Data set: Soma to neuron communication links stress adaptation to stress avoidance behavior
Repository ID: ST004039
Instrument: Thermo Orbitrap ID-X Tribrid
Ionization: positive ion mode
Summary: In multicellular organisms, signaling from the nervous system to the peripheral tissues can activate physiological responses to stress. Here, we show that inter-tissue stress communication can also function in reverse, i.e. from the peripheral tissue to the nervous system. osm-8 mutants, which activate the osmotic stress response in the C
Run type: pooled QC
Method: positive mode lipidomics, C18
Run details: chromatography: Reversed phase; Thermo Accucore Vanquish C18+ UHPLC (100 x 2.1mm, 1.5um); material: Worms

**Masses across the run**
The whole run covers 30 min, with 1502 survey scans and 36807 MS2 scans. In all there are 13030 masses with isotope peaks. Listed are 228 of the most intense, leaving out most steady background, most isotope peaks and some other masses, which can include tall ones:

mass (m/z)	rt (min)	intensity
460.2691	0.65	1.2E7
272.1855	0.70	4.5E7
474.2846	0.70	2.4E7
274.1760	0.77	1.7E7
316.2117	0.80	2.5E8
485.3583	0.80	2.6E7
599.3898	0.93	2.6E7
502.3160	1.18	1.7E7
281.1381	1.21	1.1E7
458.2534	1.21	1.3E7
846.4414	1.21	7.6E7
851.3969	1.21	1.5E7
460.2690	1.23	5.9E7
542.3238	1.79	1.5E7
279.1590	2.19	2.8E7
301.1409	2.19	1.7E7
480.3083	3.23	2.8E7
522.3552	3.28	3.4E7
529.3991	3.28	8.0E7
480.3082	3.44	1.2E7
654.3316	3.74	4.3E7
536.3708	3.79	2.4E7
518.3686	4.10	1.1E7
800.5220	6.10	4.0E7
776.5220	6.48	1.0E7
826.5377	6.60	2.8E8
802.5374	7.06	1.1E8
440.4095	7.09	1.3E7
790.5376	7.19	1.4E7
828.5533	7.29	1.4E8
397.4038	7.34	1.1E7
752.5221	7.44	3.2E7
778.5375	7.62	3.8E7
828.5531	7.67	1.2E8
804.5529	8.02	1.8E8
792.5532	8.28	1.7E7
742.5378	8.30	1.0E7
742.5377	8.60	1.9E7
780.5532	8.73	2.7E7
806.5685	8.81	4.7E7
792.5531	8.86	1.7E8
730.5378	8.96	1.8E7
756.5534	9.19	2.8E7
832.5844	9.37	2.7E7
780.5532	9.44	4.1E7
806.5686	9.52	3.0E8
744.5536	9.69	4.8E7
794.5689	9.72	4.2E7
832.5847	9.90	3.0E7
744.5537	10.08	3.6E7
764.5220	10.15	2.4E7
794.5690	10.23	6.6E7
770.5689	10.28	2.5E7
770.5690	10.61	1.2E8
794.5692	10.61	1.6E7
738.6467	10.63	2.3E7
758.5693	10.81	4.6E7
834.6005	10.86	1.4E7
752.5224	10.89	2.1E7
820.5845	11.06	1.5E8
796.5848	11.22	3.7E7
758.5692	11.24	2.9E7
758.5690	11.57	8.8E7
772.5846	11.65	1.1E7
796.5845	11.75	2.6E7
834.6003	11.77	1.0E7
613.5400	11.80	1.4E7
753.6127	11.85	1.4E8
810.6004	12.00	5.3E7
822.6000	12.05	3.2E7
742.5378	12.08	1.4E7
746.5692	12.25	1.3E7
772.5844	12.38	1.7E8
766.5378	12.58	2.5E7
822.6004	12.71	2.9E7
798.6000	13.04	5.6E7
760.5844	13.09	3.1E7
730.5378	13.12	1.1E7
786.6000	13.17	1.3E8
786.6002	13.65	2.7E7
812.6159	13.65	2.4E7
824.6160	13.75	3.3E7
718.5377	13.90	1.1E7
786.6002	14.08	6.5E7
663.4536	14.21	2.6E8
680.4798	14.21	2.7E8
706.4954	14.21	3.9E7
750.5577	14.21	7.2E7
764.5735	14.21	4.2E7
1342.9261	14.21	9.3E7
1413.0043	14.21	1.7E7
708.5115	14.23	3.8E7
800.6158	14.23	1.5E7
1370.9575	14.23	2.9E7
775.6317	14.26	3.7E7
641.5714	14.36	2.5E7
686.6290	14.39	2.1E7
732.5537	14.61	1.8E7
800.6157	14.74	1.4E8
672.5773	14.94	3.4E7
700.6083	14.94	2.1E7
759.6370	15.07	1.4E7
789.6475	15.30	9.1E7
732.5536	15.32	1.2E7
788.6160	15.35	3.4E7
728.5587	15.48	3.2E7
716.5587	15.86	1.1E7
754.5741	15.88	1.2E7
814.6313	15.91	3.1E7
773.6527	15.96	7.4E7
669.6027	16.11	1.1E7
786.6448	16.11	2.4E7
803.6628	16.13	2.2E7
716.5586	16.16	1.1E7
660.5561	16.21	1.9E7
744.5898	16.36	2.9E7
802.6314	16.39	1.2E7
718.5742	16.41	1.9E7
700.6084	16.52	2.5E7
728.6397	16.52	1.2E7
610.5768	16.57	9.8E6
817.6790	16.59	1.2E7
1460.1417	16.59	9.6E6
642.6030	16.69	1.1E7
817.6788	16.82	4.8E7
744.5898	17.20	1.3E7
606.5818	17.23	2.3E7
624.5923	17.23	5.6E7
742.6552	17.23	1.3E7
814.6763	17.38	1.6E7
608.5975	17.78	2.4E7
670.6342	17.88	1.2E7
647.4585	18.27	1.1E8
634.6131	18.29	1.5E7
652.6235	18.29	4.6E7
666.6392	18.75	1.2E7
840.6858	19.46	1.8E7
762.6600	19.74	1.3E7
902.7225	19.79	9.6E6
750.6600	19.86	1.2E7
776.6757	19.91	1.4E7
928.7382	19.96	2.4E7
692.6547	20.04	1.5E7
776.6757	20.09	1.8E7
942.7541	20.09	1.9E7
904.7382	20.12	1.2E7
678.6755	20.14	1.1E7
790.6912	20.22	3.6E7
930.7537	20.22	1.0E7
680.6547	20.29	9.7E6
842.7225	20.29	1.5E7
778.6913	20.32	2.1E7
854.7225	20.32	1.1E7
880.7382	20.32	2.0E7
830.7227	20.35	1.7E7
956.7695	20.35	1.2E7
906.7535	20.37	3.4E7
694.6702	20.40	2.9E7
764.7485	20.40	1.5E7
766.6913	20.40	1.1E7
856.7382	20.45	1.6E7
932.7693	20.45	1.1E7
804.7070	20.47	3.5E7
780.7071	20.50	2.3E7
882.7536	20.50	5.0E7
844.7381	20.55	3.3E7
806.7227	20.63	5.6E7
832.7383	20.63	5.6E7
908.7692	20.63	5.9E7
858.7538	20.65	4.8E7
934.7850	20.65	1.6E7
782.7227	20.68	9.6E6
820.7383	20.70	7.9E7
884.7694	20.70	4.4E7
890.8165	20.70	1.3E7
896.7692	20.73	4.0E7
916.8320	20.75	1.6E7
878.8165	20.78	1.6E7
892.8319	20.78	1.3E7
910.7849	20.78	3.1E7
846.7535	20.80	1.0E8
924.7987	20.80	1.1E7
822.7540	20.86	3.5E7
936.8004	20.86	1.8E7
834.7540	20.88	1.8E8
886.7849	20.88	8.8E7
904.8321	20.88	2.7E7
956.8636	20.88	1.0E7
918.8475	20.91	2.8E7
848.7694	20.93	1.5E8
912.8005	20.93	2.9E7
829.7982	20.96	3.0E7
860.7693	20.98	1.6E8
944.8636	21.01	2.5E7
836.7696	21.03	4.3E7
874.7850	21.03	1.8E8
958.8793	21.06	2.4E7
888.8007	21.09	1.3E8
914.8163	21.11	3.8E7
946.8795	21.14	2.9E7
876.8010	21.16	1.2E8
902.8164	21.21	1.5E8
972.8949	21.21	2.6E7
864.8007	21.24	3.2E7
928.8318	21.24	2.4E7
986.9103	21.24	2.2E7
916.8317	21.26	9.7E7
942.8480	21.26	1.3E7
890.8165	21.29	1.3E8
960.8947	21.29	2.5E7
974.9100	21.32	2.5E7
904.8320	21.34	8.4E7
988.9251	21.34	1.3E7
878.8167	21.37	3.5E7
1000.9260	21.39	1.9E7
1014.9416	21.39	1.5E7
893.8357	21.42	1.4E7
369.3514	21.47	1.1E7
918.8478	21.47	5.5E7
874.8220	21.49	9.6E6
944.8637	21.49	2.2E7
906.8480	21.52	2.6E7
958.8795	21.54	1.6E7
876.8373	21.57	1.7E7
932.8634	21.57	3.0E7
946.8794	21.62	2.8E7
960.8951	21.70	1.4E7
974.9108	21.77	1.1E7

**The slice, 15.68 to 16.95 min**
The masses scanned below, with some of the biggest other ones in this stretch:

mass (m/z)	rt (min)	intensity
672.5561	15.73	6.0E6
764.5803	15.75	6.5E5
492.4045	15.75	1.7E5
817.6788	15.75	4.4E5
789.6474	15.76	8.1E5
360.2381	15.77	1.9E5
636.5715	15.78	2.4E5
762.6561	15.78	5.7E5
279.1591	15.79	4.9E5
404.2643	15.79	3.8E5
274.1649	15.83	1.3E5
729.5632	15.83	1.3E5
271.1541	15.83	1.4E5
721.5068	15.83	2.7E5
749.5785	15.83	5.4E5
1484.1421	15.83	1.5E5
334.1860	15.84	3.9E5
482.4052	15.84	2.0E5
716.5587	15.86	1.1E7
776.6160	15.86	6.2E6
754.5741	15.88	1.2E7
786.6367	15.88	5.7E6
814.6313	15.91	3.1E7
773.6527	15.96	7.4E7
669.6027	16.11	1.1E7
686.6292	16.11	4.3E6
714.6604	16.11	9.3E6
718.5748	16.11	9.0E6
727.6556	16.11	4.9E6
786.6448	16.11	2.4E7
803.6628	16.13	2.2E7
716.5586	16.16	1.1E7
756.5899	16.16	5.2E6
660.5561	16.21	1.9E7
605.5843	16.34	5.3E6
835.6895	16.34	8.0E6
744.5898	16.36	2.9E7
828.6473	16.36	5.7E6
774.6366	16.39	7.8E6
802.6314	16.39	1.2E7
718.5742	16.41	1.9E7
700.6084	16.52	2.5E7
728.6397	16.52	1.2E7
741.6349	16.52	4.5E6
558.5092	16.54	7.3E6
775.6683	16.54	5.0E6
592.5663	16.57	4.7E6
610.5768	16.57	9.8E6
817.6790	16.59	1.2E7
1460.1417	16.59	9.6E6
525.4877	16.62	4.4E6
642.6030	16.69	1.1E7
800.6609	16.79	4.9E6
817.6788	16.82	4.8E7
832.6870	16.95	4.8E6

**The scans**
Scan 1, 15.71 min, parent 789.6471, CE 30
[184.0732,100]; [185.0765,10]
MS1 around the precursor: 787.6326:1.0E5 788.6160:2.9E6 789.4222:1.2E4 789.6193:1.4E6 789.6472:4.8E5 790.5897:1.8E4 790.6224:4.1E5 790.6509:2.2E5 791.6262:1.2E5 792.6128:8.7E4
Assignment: Best ion formula, uncertain: C44H90N2O7P+. (p = 0.78) The spectrum may be mixed.
Peak assignments:
- 184.0732: C5H15NO4P+

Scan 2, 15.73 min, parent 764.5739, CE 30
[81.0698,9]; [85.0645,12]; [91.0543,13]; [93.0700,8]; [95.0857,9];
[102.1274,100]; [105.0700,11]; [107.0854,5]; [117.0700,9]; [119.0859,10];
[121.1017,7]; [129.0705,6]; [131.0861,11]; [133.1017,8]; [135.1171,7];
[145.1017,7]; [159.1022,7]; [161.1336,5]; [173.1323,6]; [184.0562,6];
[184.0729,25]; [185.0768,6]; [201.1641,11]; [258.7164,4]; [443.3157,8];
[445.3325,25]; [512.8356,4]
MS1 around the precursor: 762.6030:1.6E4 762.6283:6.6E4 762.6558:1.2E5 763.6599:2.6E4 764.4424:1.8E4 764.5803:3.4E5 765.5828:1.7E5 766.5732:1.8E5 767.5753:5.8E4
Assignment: Low-mass fragments fit 173.1323 C13H17+, 135.1171 C10H15+, 117.0700 C9H9+, 105.0700 C8H9+, 102.1274 C6H16N+, 95.0857 C7H11+, 93.0700 C7H9+, 91.0543 C7H7+, 85.0645 C5H9O+, 81.0698 C6H9+.

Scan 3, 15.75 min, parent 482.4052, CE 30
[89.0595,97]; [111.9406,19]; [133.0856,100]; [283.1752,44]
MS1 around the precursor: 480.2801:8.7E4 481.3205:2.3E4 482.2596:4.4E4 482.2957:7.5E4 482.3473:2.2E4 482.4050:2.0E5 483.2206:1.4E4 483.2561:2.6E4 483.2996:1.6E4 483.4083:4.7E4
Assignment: Likely formula C25H52O7 ([M+NH4]+, ion C25H56NO7+). (p = 0.92). Class: Organooxygen compounds. A better scan would help confirm this.
Peak assignments:
- 283.1752: C12H27O7+ (C13H29N lost)

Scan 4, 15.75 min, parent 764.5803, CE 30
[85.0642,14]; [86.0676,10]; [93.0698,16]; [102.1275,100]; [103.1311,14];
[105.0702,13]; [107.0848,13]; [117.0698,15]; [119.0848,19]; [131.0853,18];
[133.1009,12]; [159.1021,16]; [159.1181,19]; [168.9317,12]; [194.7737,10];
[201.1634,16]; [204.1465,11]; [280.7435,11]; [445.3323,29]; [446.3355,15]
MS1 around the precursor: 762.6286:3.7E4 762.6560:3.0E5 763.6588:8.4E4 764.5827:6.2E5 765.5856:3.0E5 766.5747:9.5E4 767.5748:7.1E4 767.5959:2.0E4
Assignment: Best ion formula, uncertain: C48H78NO6+. (p = 0.89). Class: Glycerolipids. A better scan would help confirm this.
Peak assignments:
- 85.0642: C5H9O+
- 93.0698: C7H9+
- 105.0702: C8H9+
- 107.0848: C8H11+
- 117.0698: C9H9+
- 119.0848: C9H11+
- 131.0853: C10H11+
- 133.1009: C10H13+
- 159.1021: C8H15O3+
- 201.1634: C15H21+
- 445.3323: C31H43NO+•

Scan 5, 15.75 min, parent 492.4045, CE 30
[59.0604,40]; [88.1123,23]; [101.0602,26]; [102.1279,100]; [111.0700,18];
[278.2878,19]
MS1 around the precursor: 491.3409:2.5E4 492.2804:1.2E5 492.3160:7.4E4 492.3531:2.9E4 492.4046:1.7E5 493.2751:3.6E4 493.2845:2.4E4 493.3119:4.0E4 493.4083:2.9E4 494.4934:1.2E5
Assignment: Best ion formula, uncertain: C30H54NO4+. (p = 0.65) The spectrum may be mixed.
Peak assignments:
- 88.1123: C5H14N+
- 101.0602: C5H9O2+
- 102.1279: C6H16N+

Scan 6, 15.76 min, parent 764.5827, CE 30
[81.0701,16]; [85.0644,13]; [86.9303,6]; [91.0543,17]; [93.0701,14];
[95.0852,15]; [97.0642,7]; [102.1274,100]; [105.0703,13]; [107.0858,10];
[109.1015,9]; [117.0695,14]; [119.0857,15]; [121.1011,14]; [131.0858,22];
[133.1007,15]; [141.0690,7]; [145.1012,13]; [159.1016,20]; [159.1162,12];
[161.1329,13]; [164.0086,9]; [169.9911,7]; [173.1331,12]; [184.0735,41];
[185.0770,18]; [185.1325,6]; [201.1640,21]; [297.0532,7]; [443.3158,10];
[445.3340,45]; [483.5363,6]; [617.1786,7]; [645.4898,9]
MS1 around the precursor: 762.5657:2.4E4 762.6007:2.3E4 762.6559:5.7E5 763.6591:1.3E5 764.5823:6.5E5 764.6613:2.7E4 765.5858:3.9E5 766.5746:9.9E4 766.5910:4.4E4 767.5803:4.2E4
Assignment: Low-mass fragments fit 159.1162 C12H15+, 159.1016 C8H15O3+, 145.1012 C11H13+, 133.1007 C10H13+, 121.1011 C9H13+, 119.0857 C9H11+, 117.0695 C9H9+, 107.0858 C8H11+, 102.1274 C6H16N+, 97.0642 C6H9O+, 95.0852 C7H11+, 93.0701 C7H9+, 91.0543 C7H7+, 85.0644 C5H9O+, 81.0701 C6H9+. Often a marker: 91.0543 (benzyl or tropylium); isomers are possible.

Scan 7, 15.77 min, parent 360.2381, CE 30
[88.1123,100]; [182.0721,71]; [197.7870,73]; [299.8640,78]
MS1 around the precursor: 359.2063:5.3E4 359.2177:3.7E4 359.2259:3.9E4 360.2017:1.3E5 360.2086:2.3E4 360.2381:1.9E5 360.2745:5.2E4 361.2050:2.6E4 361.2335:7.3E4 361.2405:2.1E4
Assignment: Best ion formula, uncertain: C18H34NO6+. Another ion of the same compound would help confirm this. (p = 0.87) The spectrum may be mixed.
Peak assignments:
- 88.1123: C5H14N+
- 182.0721: C13H10O+•

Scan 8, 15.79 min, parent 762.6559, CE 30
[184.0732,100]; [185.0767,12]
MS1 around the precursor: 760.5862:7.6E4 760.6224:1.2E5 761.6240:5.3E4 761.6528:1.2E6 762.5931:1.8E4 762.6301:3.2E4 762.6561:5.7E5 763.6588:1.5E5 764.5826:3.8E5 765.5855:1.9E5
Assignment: Probably SM 38:0;O2, C43H89N2O6P, as [M+H]+. What was isolated is the M+1 isotope of that ion. (p = 0.82)

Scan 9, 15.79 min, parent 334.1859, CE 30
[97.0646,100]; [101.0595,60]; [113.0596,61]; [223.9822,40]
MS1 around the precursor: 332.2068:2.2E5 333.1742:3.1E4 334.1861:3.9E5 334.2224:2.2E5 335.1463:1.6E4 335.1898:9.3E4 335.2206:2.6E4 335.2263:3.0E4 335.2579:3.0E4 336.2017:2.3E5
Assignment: Ion formula C15H28NO7+; adduct and structure open. A better scan would help confirm this. (p = 0.90).
Peak assignments:
- 97.0646: C6H9O+
- 101.0595: C5H9O2+
- 113.0596: C6H9O2+

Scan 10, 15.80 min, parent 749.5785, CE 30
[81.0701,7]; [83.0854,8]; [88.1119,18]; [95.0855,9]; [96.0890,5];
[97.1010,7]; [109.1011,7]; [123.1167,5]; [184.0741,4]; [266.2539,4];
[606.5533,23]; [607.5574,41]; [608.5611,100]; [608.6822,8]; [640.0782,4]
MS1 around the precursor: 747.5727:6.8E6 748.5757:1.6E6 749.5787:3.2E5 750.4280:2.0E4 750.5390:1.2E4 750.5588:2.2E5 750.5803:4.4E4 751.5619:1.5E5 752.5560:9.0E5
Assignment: Low-mass fragments fit 123.1167 C9H15+, 109.1011 C8H13+, 97.1010 C7H13+, 95.0855 C7H11+, 88.1119 C5H14N+, 83.0854 C6H11+, 81.0701 C6H9+.

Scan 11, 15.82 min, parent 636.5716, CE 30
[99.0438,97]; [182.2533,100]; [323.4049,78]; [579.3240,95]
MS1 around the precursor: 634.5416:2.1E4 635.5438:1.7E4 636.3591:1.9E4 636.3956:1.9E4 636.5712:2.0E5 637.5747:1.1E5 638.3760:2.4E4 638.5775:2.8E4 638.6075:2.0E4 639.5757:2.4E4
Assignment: Best ion formula, uncertain: C43H74NO2+. A better scan would help confirm this. Much of the strong signal is not assigned to this ion.

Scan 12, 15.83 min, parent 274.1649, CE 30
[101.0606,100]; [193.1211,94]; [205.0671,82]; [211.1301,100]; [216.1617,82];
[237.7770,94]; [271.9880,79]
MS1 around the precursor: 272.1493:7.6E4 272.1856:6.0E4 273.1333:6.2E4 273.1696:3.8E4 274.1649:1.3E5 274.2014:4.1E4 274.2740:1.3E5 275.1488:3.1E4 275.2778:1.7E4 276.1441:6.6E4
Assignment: Best ion formula, uncertain: C13H24NO5+. A better scan would help confirm this. The spectrum may be mixed.

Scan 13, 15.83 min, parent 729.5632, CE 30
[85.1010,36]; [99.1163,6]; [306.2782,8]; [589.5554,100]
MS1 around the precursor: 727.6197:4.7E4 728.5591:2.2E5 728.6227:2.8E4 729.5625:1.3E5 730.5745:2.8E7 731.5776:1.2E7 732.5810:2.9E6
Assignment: Low-mass fragments fit 99.1163 C7H15+, 85.1010 C6H13+. Formula candidates: C40H77N2O9+ 0.11.

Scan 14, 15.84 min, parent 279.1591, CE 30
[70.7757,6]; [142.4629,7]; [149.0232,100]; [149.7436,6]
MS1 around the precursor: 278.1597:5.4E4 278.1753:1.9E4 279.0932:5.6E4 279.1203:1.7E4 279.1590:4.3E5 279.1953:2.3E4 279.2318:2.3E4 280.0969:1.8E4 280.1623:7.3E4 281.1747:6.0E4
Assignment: Likely formula C16H22O4 ([M+H]+, ion C16H23O4+). (p = 0.78). Class: Benzene and substituted derivatives. A better scan would help confirm this.
Peak assignments:
- 149.0232: C8H5O3+ (C8H18O lost)

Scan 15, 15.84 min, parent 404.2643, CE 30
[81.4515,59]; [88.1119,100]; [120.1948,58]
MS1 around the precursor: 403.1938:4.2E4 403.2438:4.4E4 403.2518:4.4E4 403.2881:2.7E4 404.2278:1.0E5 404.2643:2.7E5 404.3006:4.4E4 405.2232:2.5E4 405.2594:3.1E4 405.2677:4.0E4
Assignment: Best ion formula, uncertain: C20H38NO7+. A better scan would help confirm this. Much of the strong signal is not assigned to this ion.

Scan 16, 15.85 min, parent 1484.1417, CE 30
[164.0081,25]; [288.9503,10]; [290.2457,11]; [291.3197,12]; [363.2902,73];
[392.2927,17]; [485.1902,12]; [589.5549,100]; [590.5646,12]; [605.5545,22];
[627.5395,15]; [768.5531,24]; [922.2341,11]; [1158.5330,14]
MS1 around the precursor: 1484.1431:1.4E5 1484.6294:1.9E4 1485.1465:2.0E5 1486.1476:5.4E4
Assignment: Best ion formula, uncertain: C84H161N2O14P2+. Another ion of the same compound would help confirm this. Much of the strong signal is not assigned to this ion.

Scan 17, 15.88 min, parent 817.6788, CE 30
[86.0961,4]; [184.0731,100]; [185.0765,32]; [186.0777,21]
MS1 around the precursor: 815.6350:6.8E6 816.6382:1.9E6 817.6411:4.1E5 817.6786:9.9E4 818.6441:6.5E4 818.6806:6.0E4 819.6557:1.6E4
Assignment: A weak lead: PC O-38:2, C46H90NO7P, [M+NH4]+. A better scan would help confirm this. (p = 0.69) The spectrum may be mixed.
Peak assignments:
- 86.0961: C5H12N+
- 184.0731: C5H15NO4P+

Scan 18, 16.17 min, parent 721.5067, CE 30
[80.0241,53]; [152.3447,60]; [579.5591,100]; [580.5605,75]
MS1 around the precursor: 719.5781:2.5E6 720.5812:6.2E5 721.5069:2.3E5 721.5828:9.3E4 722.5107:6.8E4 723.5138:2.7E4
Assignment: Best ion formula, uncertain: C44H70N2O4P+. Another ion of the same compound would help confirm this. Much of the strong signal is not assigned to this ion.

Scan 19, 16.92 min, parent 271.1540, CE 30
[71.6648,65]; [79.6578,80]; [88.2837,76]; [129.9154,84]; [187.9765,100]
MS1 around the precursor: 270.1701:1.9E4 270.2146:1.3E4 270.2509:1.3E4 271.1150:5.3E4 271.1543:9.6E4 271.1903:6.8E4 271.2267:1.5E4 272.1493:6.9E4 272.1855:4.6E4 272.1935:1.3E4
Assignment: Best ion formula, uncertain: C14H23O5+. Another ion of the same compound would help confirm this. Much of the strong signal is not assigned to this ion. The spectrum may be mixed.

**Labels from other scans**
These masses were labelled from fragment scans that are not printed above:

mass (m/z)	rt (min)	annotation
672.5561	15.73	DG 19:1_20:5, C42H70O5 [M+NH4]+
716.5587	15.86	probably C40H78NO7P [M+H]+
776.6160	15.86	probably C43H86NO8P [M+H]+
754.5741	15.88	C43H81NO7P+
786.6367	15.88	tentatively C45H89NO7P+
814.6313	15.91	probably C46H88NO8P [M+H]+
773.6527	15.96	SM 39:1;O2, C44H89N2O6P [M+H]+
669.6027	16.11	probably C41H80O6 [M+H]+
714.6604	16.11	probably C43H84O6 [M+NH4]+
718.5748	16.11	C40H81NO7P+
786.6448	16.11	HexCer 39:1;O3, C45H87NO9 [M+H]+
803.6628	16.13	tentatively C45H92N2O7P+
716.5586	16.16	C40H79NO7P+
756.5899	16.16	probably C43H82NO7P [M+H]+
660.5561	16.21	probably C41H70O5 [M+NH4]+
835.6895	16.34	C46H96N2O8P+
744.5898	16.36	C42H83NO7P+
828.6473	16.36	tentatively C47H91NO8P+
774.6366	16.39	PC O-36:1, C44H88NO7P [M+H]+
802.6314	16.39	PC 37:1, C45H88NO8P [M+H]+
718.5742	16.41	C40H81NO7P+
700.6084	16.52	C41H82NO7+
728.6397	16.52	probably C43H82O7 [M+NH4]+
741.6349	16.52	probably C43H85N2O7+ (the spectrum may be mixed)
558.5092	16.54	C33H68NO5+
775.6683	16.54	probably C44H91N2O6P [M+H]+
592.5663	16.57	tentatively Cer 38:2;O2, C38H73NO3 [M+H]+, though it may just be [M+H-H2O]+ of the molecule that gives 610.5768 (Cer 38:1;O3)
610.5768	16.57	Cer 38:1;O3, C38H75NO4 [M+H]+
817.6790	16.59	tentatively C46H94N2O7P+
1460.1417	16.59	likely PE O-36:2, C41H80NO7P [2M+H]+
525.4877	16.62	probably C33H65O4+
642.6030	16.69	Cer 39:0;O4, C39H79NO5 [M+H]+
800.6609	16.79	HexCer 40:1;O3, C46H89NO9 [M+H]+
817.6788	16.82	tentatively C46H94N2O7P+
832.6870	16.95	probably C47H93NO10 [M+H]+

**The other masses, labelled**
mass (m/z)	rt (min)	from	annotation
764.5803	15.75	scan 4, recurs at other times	tentatively C48H78NO6+ (perhaps background, or a peak's tail)
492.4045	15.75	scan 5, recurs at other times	tentatively C30H54NO4+ (the spectrum may be mixed) (perhaps background, or a peak's tail)
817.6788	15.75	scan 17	tentatively PC O-38:2, C46H90NO7P [M+NH4]+ (the spectrum may be mixed)
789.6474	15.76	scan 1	tentatively C44H90N2O7P+ (the spectrum may be mixed)
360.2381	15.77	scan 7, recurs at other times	tentatively C18H34NO6+ (the spectrum may be mixed) (perhaps background, or a peak's tail)
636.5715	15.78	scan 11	tentatively C43H74NO2+ (the spectrum may be mixed)
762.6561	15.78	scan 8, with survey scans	probably an isotope peak of 761.6526
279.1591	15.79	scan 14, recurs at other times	probably C16H22O4 [M+H]+ (perhaps background, or a peak's tail)
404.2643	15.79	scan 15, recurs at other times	tentatively C20H38NO7+ (the spectrum may be mixed) (perhaps background, or a peak's tail)
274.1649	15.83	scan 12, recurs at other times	tentatively C13H24NO5+ (the spectrum may be mixed) (perhaps background, or a peak's tail)
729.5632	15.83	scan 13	unassigned
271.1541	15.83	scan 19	tentatively C14H23O5+ (the spectrum may be mixed)
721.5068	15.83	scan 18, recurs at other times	tentatively C44H70N2O4P+ (the spectrum may be mixed) (perhaps background, or a peak's tail)
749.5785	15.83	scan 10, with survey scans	probably an isotope peak of 746.5692
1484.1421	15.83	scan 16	tentatively C84H161N2O14P2+ (the spectrum may be mixed)
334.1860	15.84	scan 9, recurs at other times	probably C15H28NO7+ (perhaps background, or a peak's tail)
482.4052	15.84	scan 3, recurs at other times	probably C25H52O7 [M+NH4]+ (perhaps background, or a peak's tail)
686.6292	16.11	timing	probably [M+NH4]+ of the molecule that gives 669.6027 (C41H80O6)
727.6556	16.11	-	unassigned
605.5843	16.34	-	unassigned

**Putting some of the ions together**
- At 16.11 min, 2 masses probably come from one molecule, C41H80O6: 669.6027 [M+H]+ and 686.6292 [M+NH4]+.